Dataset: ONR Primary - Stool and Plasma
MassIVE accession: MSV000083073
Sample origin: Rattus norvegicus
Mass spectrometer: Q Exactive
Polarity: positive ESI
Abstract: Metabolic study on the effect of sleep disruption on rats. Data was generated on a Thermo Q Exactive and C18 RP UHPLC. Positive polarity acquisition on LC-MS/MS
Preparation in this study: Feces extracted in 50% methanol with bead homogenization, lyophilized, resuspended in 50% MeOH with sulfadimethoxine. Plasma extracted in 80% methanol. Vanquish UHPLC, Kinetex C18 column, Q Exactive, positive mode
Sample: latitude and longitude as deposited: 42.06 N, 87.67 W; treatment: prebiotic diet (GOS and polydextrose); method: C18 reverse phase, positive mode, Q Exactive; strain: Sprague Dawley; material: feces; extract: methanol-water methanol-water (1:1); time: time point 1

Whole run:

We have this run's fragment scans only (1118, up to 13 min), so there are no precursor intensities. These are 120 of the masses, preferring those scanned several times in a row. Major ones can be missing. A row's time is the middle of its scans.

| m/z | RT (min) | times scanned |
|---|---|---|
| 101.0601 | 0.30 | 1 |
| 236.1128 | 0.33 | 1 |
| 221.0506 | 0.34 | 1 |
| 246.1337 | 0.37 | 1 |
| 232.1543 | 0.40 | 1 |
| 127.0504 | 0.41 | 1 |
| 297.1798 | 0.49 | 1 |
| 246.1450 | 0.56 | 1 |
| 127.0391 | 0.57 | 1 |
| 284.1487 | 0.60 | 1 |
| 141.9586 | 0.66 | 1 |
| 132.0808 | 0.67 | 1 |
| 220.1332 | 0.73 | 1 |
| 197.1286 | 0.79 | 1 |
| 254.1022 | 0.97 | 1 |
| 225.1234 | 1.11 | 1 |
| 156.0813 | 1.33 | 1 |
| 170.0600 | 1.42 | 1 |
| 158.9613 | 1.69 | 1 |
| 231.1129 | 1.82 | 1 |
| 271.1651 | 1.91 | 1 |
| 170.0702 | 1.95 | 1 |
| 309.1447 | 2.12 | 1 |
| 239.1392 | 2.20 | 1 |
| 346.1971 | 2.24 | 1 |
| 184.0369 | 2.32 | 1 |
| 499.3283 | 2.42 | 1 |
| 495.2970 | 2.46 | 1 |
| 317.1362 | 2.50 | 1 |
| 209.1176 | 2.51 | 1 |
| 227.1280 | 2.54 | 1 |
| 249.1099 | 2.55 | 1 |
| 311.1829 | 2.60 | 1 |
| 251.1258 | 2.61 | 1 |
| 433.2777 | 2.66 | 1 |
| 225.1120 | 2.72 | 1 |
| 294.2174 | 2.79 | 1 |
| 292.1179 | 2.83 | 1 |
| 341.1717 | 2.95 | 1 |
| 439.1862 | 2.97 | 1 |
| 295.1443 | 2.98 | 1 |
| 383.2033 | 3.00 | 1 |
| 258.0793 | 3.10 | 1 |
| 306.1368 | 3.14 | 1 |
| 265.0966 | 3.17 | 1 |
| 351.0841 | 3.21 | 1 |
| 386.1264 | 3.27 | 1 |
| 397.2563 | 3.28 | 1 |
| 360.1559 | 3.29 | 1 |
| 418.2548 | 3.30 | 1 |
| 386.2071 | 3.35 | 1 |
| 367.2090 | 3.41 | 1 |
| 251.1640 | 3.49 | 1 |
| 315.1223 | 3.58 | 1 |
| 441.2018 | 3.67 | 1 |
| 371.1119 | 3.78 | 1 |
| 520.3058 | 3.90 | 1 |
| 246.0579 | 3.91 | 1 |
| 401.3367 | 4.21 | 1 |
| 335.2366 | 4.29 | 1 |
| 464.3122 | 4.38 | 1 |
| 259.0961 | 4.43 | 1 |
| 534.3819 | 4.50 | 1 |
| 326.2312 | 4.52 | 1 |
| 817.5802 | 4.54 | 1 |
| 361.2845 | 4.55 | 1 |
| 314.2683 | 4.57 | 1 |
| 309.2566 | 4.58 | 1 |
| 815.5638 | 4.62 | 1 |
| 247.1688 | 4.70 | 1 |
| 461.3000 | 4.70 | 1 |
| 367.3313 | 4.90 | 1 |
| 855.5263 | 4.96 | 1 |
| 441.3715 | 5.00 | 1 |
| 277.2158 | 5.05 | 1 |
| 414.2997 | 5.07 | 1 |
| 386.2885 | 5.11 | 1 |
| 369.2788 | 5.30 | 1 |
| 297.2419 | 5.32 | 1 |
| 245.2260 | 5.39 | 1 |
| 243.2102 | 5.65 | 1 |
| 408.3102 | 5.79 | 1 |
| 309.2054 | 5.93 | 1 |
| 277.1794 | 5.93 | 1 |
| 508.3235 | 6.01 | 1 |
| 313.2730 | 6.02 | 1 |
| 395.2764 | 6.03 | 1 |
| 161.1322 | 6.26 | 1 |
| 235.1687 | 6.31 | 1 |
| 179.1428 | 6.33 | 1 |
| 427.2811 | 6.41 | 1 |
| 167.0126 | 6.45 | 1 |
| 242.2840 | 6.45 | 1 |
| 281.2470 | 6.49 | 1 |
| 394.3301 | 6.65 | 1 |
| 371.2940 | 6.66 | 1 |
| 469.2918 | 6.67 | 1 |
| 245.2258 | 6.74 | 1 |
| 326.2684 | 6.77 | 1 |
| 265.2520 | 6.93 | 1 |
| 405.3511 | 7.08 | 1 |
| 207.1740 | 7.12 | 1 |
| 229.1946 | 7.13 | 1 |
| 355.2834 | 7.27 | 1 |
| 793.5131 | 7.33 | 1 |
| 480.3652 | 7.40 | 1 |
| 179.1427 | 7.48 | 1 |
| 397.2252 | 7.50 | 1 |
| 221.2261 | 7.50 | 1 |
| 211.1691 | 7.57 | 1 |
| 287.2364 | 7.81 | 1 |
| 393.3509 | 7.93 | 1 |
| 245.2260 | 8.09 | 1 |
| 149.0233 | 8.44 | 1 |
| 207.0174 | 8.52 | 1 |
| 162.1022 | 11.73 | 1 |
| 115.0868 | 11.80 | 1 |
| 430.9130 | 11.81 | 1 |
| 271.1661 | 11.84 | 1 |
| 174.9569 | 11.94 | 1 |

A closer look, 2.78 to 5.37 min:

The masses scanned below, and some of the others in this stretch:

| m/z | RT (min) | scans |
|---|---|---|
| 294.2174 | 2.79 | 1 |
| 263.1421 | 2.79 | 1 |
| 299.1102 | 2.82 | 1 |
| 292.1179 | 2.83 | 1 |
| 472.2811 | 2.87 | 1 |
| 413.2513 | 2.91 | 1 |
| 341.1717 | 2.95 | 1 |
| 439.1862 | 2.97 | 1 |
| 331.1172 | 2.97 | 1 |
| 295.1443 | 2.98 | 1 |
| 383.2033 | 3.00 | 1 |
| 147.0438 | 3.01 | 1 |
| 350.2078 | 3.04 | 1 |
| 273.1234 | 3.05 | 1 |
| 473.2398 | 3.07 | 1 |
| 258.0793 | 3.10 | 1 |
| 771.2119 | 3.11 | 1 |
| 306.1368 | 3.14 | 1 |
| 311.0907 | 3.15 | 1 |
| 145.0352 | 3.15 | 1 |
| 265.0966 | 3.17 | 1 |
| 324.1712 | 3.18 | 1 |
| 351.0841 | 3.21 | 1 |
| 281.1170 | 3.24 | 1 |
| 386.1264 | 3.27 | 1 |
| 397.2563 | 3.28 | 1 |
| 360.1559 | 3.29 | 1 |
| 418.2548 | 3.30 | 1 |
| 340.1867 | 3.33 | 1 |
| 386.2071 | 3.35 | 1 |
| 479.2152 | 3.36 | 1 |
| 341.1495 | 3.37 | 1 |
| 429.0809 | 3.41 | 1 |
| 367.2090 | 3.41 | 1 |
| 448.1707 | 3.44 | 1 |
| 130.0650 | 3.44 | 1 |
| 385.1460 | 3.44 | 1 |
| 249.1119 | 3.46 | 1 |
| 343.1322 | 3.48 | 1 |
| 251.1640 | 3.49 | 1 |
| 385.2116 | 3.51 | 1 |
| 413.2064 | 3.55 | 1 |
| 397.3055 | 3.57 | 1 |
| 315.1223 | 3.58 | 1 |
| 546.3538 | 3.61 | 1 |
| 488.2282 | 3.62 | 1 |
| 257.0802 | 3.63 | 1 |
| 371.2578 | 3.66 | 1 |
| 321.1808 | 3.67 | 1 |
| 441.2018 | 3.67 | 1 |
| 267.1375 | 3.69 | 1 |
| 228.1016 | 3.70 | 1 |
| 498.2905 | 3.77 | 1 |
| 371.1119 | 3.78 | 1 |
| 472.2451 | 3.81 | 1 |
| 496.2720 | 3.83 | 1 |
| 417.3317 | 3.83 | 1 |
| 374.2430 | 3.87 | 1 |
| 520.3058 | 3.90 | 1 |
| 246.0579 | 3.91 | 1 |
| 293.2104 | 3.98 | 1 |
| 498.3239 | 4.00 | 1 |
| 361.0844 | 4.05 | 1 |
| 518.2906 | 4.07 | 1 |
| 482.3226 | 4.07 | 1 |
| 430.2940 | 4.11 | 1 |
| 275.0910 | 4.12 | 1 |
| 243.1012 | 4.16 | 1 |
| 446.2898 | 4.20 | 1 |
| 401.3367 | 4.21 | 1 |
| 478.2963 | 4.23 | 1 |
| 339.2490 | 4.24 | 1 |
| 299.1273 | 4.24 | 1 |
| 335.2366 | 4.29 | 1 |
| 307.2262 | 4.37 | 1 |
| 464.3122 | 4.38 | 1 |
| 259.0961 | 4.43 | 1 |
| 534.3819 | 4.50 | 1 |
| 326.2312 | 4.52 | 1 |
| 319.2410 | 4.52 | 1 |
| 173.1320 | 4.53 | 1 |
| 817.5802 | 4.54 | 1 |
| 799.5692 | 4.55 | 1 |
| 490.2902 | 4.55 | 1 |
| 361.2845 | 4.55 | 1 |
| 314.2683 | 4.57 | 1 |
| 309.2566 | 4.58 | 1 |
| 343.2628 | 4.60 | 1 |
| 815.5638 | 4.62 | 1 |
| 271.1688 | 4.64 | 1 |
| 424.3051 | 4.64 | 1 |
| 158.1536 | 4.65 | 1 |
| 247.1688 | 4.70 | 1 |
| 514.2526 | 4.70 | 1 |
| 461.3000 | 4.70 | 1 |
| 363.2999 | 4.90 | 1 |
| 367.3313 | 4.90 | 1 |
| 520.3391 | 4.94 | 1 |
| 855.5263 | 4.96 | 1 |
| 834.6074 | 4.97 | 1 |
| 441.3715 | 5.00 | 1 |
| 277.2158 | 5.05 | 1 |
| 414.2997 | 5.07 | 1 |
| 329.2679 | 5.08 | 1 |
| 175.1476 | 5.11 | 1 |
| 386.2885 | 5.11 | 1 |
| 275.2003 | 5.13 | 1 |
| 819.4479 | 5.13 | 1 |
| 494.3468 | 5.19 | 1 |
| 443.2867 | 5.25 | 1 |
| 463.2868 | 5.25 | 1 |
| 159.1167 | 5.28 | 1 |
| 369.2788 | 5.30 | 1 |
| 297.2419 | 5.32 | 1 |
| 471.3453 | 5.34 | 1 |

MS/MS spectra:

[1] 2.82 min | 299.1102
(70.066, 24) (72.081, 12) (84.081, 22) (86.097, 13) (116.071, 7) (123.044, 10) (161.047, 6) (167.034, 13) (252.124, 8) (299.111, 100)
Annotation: By mass alone: 123.044 C7H7O2+, 86.097 C5H12N+, 84.081 C5H10N+, 72.081 C4H10N+, 70.066 C4H8N+. Often a marker: 86.097 (leucine or isoleucine immonium), 84.081 (lysine or pipecolate immonium), 70.066 (proline immonium); isomers are possible.

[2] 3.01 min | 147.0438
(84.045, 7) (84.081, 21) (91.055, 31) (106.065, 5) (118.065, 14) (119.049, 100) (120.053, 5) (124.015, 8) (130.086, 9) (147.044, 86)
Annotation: Precursor loses CO to 119.049. By mass alone: 91.055 C7H7+, 84.081 C5H10N+, 84.045 C4H6NO+. Often a marker: 91.055 (benzyl or tropylium), 84.081 (lysine or pipecolate immonium); isomers are possible.

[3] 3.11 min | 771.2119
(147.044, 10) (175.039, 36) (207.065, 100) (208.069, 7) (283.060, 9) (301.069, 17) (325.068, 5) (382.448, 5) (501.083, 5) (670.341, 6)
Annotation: The ion is C37H39O18+. Class: Flavonoids. This scan alone may not settle the call.

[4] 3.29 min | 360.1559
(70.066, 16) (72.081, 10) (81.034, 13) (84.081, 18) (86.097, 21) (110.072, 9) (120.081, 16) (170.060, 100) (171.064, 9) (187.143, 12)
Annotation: By mass alone: 120.081 C8H10N+, 86.097 C5H12N+, 84.081 C5H10N+, 81.034 C5H5O+, 70.066 C4H8N+. Often a marker: 120.081 (phenylalanine immonium), 86.097 (leucine or isoleucine immonium), 84.081 (lysine or pipecolate immonium); isomers are possible. Tentative formulas, best first: C18H22N3O5+ 0.08.

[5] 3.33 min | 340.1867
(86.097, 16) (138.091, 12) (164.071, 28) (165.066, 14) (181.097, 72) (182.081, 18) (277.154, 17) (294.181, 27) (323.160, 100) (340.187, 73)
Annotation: Ion formula probably C16H26N3O5+.

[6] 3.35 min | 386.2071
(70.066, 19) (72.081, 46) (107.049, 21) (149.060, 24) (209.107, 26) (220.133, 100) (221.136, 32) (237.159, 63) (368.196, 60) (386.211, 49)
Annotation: Ion formula probably C21H28N3O4+.

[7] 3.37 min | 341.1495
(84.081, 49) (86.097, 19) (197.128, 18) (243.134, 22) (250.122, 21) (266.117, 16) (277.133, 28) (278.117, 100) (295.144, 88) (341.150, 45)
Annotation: C19H21N2O4+ fits the precursor's mass; [M+H]+ of C19H20N2O4. Structure not assigned.

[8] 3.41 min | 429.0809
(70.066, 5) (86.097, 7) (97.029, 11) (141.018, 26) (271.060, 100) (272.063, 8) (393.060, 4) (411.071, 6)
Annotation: Ion formula probably C21H17O10+.
Structure candidates for C21H18O11 [M+H-H2O]+, most likely first: baicalin, O=C(O)C1OC(Oc2cc3oc(-c4ccccc4)cc(=O)c3c(O)c2O)C(O)C(O)C1O 0.13; none of these 0.87

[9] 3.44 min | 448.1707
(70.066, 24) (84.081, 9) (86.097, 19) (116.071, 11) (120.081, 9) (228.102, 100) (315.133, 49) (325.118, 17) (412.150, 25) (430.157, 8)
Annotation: Peaks explained: 412.150 C21H22N3O6+, 325.118 C18H17N2O4+, 315.133 C17H19N2O4+, 228.102 C14H14NO2+, 86.097 C5H12N+, 70.066 C4H8N+. Formula only (level 4): C21H25N3O8, [M+H]+.

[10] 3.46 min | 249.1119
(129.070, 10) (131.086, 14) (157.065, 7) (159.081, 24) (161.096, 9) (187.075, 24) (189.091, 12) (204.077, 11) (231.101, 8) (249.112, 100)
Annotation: Fragments: 189.091 C12H13O2+, 187.075 C12H11O2+, 161.096 C11H13O+, 159.081 C11H11O+, 131.086 C10H11+, 129.070 C10H9+. The ion is C14H17O4+.

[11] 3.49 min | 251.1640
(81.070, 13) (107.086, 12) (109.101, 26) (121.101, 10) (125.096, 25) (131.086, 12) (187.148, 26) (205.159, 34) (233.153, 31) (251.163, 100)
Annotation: Assigned product ions: 233.153 C15H21O2+, 205.159 C14H21O+, 187.148 C14H19+, 125.096 C8H13O+, 109.101 C8H13+, 81.070 C6H9+. C15H23O3+; most likely C15H22O3 as [M+H]+. No structure assigned.

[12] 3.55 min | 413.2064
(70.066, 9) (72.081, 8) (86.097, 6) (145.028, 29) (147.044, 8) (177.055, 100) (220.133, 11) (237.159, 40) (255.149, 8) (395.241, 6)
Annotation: C23H29N2O5+; most likely C23H28N2O5 as [M+H]+. No structure assigned. Class: Cinnamic acids and derivatives.
Structure candidates for C23H28N2O5 [M+H]+, most likely first: COc1cc(C=CC(=O)NCCCCNC(=O)CCc2ccc(O)cc2)ccc1O (in silico) 0.16; COc1cc(C=CC(=O)N(CCCCN)C(=O)CCc2ccc(O)cc2)ccc1O (in silico) 0.04; none of these 0.80

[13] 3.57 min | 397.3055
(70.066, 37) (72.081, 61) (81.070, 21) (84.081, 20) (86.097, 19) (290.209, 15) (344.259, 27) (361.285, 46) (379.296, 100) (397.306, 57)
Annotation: Fragment formulas: 379.296 C22H39N2O3+, 361.285 C22H37N2O2+, 72.081 C4H10N+, 70.066 C4H8N+. C22H41N2O4+; most likely C22H40N2O4 as [M+H]+. No structure assigned. Class: Fatty Acyls.
Structure candidates for C22H40N2O4 [M+H]+, most likely first: CCCCCC(O)C=CC1C(O)CC(=O)C1CCCCC(=O)NCCCCN (in silico) 0.13; none of these 0.87

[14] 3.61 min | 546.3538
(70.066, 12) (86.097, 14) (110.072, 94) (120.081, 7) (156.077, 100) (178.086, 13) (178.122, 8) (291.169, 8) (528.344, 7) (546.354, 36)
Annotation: [M+H]+, C30H47N3O6, OC1CC2C(C(O)CC3CC(O)CCC32C)C2CCC(C(C)CCC(=O)NC(Cc3c[nH]cn3)C(=O)O)C12C, His-CA [level 2] The spectrum does not separate it from His-bMCA (CC(CCC(=O)NC(Cc1c[nH]cn1)C(=O)O)C1CCC2C3C(O)C(O)C4CC(O)CCC4(C)C3CCC12C).

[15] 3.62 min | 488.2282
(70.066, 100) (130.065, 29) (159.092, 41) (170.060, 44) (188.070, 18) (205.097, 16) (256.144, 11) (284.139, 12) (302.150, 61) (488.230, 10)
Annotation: [M+H]+ of C27H29N5O4; probably NC(Cc1c[nH]c2ccccc12)C(=O)N1CCCC1C(=O)NC(Cc1c[nH]c2ccccc12)C(=O)O or a near isomer.

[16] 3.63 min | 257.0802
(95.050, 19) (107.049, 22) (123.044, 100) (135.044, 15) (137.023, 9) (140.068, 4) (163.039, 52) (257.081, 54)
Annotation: Assigned ions: 163.039 C9H7O3+, 123.044 C7H7O2+. [M+H]+, C15H12O4, O=C1c2ccc(O)cc2OCC1c1ccc(O)cc1, Dihydrodaidzein [level 2]. Class: Phenylpropanoids and polyketides > Isoflavonoids.

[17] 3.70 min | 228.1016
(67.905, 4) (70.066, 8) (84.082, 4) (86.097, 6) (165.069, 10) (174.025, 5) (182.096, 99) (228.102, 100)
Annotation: Assigned product ions: 182.096 C13H12N+, 165.069 C13H9+, 70.066 C4H8N+. C14H14NO2+; most likely C14H13NO2 as [M+H]+. No structure assigned.

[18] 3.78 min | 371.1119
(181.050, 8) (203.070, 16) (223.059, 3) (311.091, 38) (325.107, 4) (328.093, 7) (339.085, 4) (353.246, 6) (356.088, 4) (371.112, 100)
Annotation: The ion is C20H19O7+.

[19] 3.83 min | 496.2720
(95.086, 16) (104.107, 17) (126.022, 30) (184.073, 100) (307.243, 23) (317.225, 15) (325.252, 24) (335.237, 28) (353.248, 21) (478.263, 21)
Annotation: The ion is best explained as C26H42NO6S+.

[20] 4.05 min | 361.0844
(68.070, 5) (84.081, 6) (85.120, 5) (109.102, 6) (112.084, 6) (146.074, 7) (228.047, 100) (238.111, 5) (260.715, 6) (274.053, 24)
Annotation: By mass alone: 84.081 C5H10N+. Tentative formulas, best first: C17H17N2O5S+ 0.57. The first would be C17H16N2O5S as [M+H]+.

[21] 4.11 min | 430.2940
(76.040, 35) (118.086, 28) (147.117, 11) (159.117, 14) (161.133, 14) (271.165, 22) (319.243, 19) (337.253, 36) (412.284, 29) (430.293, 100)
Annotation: The ion is C26H40NO4+. Class: Steroids and steroid derivatives.

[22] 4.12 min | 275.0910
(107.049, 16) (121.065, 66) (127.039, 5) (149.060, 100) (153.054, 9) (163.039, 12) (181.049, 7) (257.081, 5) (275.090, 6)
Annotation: Fragment formulas: 181.049 C9H9O4+, 163.039 C9H7O3+, 153.054 C8H9O3+, 149.060 C9H9O2+, 121.065 C8H9O+, 107.049 C7H7O+. C15H15O5+; most likely C15H14O5 as [M+H]+. No structure assigned. Class: Stilbenes.
Structure candidates for C15H14O5 [M+H]+, most likely first: 6'-Hydroxy-O-desmethylangolensin, CC(C(=O)c1c(O)cc(O)cc1O)c1ccc(O)cc1 0.27; 3'-Hydroxy-O-desmethylangolensin, CC(C(=O)c1ccc(O)c(O)c1O)c1ccc(O)cc1 0.17; 5'-Hydroxy-O-desmethylangolensin, CC(C(=O)c1cc(O)c(O)cc1O)c1ccc(O)cc1 0.14; 2,5-dihydroxy-4-[1-(4-hydroxyphenyl)ethyl]benzoic acid, CC(c1ccc(O)cc1)c1cc(O)c(C(=O)O)cc1O 0.04; none of these 0.38

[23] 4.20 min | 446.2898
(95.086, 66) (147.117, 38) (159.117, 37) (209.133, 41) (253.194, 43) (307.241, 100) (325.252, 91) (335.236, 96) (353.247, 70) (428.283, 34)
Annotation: Fragments: 353.247 C24H33O2+, 335.236 C24H31O+, 325.252 C23H33O+, 307.241 C23H31+, 253.194 C19H25+, 95.086 C7H11+. The ion is C26H40NO5+. Class: Steroids and steroid derivatives.

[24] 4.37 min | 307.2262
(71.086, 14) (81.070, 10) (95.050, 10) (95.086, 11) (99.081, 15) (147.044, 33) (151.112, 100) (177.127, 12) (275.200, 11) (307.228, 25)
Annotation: Fragments: 151.112 C10H15O+, 147.044 C9H7O2+, 99.081 C6H11O+, 71.086 C5H11+. The ion is C19H31O3+.

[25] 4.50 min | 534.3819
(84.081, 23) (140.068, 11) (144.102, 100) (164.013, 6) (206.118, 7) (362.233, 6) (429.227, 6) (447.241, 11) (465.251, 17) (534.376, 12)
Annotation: By mass alone: 144.102 C7H14NO2+, 84.081 C5H10N+. Often a marker: 84.081 (lysine or pipecolate immonium); isomers are possible. Tentative formulas, best first: C28H56NO6S+ 0.09.

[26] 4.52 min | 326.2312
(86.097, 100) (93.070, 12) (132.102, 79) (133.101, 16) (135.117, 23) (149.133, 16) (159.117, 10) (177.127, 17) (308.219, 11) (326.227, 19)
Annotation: Fragment formulas: 132.102 C6H14NO2+, 86.097 C5H12N+. The ion is C18H32NO4+. Class: Carboxylic acids and derivatives.
Structure candidates for C18H31NO4 [M+H]+, most likely first: N-<9,10-dihydrojasmonoyl>-(S)-isoleucine, CCCCCC1C(=O)CCC1CC(=O)NC(C(=O)O)C(C)CC 0.21; none of these 0.79

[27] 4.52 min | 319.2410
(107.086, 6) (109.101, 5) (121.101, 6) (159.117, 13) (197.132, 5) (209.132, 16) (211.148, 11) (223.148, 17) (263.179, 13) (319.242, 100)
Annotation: The ion is C24H31+. Another ion of the same compound would help confirm this.

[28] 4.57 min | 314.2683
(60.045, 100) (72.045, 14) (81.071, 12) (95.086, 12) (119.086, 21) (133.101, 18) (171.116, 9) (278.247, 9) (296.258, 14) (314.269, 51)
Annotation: The ion is C18H36NO3+.
Structure candidates for C18H35NO3 [M+H]+, most likely first: 12-[5-hydroxy-6-(hydroxymethyl)piperidin-2-yl]dodecan-2-one, CC(=O)CCCCCCCCCCC1CCC(O)C(CO)N1 0.06; Prosopinine, CCC(=O)CCCCCCCCCC1CCC(O)C(CO)N1 0.05; 12-[5-hydroxy-6-(hydroxymethyl)piperidin-2-yl]dodecan-6-one, CCCCCC(=O)CCCCCCC1CCC(O)C(CO)N1 0.04; none of these 0.85

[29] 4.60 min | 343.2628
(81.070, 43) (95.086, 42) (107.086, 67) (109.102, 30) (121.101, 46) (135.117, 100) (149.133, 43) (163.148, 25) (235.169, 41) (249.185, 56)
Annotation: Assigned product ions: 249.185 C16H25O2+, 135.117 C10H15+, 121.101 C9H13+, 107.086 C8H11+. The ion is C23H35O2+. Class: Steroids and steroid derivatives.
Structure candidates for C23H38O4 [M+H-2H2O]+, most likely first: CC(CCC(=O)O)C1CCC2C3CCC4CC(O)CCC4(C)C3CC(O)C12 0.06; 23-nordeoxycholic acid, CC(CC(=O)O)C1CCC2C3CCC4CC(O)CCC4(C)C3CC(O)C12C 0.04; CC12CCC(O)CC1CCC1C2CC(O)C2(C)C(CCCC(=O)O)CCC12 0.03; CC(CCC(=O)O)C1CCC2C3CCC4CC(O)CCC4C3CC(O)C12C 0.03; none of these 0.84

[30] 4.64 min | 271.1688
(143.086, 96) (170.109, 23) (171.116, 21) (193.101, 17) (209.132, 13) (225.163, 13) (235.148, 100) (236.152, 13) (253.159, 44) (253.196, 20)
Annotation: The ion is C18H23O2+.

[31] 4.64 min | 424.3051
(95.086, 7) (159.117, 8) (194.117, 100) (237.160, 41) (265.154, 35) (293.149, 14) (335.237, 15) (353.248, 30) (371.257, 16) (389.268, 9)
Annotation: The ion is C24H42NO5+. Class: Steroids and steroid derivatives.

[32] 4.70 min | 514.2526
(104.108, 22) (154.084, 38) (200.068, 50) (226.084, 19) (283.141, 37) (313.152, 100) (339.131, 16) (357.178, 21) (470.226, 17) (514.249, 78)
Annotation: By mass alone: 104.108 C5H14NO+. Often a marker: 104.108 (choline); isomers are possible.

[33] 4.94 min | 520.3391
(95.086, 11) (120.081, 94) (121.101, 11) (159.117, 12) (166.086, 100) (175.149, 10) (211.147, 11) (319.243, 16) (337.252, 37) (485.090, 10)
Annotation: The ion is C33H46NO4+. Class: Steroids and steroid derivatives.

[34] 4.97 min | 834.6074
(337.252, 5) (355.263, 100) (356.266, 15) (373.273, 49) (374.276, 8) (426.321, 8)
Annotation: The ion is C48H84NO10+. Class: Steroids and steroid derivatives.

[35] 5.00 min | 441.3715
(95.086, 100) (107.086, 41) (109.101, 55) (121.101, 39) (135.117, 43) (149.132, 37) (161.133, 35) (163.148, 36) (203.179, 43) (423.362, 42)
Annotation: Assigned product ions: 109.101 C8H13+, 95.086 C7H11+. The ion is C30H49O2+. Class: Prenol lipids.

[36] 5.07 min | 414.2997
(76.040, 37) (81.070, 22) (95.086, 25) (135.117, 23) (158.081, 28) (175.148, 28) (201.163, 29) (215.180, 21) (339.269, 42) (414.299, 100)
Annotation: Fragment formulas: 339.269 C24H35O+, 201.163 C15H21+, 158.081 C7H12NO3+, 76.040 C2H6NO2+. The ion is C26H40NO3+. Class: Steroids and steroid derivatives.

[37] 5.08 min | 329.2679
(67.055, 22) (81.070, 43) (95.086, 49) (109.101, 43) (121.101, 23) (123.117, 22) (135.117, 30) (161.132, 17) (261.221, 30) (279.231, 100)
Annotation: Fragments: 279.231 C18H31O2+, 261.221 C18H29O+, 135.117 C10H15+, 109.101 C8H13+, 95.086 C7H11+, 81.070 C6H9+. C19H37O4+; most likely C19H36O4 as [M+H]+. No structure assigned.

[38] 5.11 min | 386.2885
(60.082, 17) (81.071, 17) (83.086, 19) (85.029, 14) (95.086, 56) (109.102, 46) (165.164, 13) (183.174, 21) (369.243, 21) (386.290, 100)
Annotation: Fragments: 183.174 C12H23O+, 109.102 C8H13+, 95.086 C7H11+. The ion is C21H40NO5+.

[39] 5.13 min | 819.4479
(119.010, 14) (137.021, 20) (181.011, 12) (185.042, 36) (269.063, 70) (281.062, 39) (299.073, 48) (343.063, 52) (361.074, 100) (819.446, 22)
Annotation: Fragments: 361.074 C12H18NaO11+, 343.063 C12H16NaO10+, 299.073 C11H16NaO8+, 269.063 C10H14NaO7+, 185.042 C6H10NaO5+, 137.021 C5H6NaO3+. C42H68NaO14+; most likely C42H68O14 as [M+Na]+. No structure assigned. Class: Prenol lipids.
Structure candidates for C42H68O14 [M+Na]+, most likely first: Soyasaponin III, CC1(C)CC(O)C2(C)CCC3(C)C(=CCC4C5(C)CCC(OC6OC(C(=O)O)C(O)C(O)C6OC6OC(CO)C(O)C(O)C6O)C(C)(CO)C5CCC43C)C2C1 0.47; CC1(C)CCC2(CO)C(O)CC3(C)C(=CCC4C5(C)CCC(OC6OC(C(=O)O)C(O)C(O)C6OC6OC(CO)C(O)C(O)C6O)C(C)(C)C5CCC43C)C2C1 0.05; CC1(C)CCC2(C(=O)O)CCC3(C)C(CCC4C5(C)CCCC(C)(OC6OC(C(=O)O)C(O)C(O)C6OC6OC(CO)C(O)C(O)C6O)C5CCC43C)C2(C)C1 0.04; none of these 0.44

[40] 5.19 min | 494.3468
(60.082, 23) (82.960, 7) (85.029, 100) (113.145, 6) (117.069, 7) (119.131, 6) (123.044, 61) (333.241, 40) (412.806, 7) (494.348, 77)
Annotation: [M+H]+ of CAR 21:4;O2, C28H47NO6 (rule-based lipid annotation). The places of the oxygens and of any double bond are not determined.

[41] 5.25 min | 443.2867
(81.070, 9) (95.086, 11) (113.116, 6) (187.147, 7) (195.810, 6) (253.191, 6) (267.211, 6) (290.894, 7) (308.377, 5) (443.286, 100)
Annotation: Ion formula probably C24H40N2NaO4+. Another ion of the same compound would help confirm this.

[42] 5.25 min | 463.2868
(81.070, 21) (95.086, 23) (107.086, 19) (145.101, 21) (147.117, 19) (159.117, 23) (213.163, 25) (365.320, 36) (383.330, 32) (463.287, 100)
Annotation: C27H43O4S+; most likely C27H46O6S as [M+H-2H2O]+. No structure assigned. Class: Steroids and steroid derivatives.

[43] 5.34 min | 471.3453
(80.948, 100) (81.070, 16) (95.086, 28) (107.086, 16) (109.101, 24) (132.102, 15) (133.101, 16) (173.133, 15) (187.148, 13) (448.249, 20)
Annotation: C30H47O4+; most likely C30H46O4 as [M+H]+. No structure assigned.
Structure candidates for C30H46O4 [M+H]+, most likely first: C=C(C)C1CCC2(C(=O)O)CCC3(C)C(CCC4C5(C)CCC(=O)C(C)(C)C5C(O)CC43C)C12 0.07; Lippiolidolic acid, C=C(C)C1OC(=O)CC2(C)CCC3(C)C(CCC4C(C)(CCC(=O)O)C(C(=C)C)CCC43C)C12 0.04; none of these 0.89

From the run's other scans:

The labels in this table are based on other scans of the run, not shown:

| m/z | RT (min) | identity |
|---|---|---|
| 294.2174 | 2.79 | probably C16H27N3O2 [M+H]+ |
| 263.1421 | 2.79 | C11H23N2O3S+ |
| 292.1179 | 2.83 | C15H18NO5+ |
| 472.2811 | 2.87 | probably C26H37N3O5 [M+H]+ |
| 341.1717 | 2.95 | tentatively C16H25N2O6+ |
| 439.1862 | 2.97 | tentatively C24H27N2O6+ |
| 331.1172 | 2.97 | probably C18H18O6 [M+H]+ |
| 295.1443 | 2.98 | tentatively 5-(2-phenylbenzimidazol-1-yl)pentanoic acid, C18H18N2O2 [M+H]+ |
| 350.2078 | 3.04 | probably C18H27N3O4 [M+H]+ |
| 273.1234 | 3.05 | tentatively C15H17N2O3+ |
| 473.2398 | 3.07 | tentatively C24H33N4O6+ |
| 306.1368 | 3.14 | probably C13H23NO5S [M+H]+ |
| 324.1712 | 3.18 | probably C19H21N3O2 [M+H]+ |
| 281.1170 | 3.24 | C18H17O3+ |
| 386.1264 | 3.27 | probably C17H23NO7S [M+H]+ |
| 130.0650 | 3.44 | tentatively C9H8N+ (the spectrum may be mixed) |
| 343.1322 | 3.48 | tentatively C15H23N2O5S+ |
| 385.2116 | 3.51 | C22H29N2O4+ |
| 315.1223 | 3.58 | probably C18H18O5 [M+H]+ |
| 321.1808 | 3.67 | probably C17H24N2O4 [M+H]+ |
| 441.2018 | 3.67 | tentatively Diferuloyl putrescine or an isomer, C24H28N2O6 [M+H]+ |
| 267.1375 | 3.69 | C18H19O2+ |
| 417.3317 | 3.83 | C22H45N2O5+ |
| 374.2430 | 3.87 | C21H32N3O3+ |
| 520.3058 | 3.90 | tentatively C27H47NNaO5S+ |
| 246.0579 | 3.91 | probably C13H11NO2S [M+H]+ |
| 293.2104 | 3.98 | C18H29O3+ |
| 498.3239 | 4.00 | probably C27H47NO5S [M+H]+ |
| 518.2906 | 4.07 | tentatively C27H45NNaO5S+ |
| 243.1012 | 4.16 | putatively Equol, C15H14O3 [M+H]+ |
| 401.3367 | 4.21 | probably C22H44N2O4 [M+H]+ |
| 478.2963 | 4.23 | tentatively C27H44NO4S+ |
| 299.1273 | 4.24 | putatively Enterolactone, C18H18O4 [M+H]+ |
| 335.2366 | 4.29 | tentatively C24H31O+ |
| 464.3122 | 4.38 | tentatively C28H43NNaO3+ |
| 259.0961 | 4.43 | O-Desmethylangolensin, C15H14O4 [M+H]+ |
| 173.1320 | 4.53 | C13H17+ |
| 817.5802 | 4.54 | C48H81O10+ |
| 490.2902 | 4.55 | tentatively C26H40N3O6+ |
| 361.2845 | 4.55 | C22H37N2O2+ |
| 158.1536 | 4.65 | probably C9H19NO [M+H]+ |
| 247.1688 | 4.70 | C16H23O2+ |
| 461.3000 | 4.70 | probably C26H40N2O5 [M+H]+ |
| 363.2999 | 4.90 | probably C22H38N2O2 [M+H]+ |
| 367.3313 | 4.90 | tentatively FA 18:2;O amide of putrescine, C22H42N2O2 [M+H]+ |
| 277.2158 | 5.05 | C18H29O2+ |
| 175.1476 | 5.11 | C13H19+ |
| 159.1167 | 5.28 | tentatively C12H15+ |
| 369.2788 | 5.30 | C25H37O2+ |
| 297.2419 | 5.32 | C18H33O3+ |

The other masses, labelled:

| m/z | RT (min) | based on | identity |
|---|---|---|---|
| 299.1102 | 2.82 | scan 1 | unlabelled |
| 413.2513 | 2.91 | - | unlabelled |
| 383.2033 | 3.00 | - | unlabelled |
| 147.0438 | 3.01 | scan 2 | unlabelled |
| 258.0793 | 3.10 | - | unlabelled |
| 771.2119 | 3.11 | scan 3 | probably C37H39O18+ |
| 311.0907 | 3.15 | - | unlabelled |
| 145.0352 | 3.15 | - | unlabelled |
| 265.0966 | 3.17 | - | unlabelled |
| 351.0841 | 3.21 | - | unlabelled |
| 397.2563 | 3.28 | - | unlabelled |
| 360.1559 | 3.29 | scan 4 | unlabelled |
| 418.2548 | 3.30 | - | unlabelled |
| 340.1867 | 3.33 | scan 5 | tentatively C16H26N3O5+ |
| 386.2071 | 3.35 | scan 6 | tentatively C21H28N3O4+ |
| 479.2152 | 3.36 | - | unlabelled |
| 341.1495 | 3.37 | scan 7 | probably C19H20N2O4 [M+H]+ |
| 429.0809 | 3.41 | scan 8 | tentatively C21H17O10+ |
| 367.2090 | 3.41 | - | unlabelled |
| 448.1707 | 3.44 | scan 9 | probably C21H25N3O8 [M+H]+ |
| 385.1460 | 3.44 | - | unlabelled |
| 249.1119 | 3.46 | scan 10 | C14H17O4+ |
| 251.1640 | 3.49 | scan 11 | probably C15H22O3 [M+H]+ |
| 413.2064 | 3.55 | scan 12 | probably C23H28N2O5 [M+H]+ |
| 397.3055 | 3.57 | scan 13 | probably C22H40N2O4 [M+H]+ |
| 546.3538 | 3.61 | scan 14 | putatively His-CA or an isomer, C30H47N3O6 [M+H]+ |
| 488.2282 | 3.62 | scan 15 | likely NC(Cc1c[nH]c2ccccc12)C(=O)N1CCCC1C(=O)NC(Cc1c[nH]c2ccccc12)C(=O)O or an isomer, C27H29N5O4 [M+H]+ |
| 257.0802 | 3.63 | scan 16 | putatively Dihydrodaidzein, C15H12O4 [M+H]+ |
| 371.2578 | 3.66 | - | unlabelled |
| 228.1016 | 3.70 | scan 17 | probably C14H13NO2 [M+H]+ |
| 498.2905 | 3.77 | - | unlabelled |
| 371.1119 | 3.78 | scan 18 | C20H19O7+ |
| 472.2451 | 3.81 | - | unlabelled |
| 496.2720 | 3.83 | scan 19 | C26H42NO6S+ |
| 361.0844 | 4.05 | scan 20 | unlabelled |
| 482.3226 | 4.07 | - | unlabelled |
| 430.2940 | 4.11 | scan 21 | C26H40NO4+ |
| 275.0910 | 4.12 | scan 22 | probably C15H14O5 [M+H]+ |
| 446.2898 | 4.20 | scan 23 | C26H40NO5+ |
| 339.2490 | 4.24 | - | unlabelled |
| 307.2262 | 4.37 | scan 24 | C19H31O3+ |
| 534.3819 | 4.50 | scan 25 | unlabelled |
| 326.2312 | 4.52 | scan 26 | C18H32NO4+ |
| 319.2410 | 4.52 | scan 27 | probably C24H31+ |
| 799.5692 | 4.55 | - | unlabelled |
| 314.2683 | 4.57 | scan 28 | C18H36NO3+ |
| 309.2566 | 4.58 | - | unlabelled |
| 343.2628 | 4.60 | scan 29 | C23H35O2+ |
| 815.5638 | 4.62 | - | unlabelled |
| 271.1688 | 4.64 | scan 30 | C18H23O2+ |
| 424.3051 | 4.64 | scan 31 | C24H42NO5+ |
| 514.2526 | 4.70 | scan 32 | unlabelled |
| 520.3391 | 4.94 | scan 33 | C33H46NO4+ |
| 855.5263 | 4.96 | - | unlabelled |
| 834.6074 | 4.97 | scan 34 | C48H84NO10+ |
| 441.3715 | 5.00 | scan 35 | C30H49O2+ |
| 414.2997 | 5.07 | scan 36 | C26H40NO3+ |
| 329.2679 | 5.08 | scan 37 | probably C19H36O4 [M+H]+ |
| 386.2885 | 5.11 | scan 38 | C21H40NO5+ |
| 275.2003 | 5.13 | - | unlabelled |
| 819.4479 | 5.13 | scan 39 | probably C42H68O14 [M+Na]+ |
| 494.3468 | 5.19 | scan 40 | CAR 21:4;O2, C28H47NO6 [M+H]+ |
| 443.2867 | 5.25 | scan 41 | tentatively C24H40N2NaO4+ |
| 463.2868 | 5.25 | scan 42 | probably C27H46O6S [M+H-2H2O]+ |
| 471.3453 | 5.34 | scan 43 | probably C30H46O4 [M+H]+ |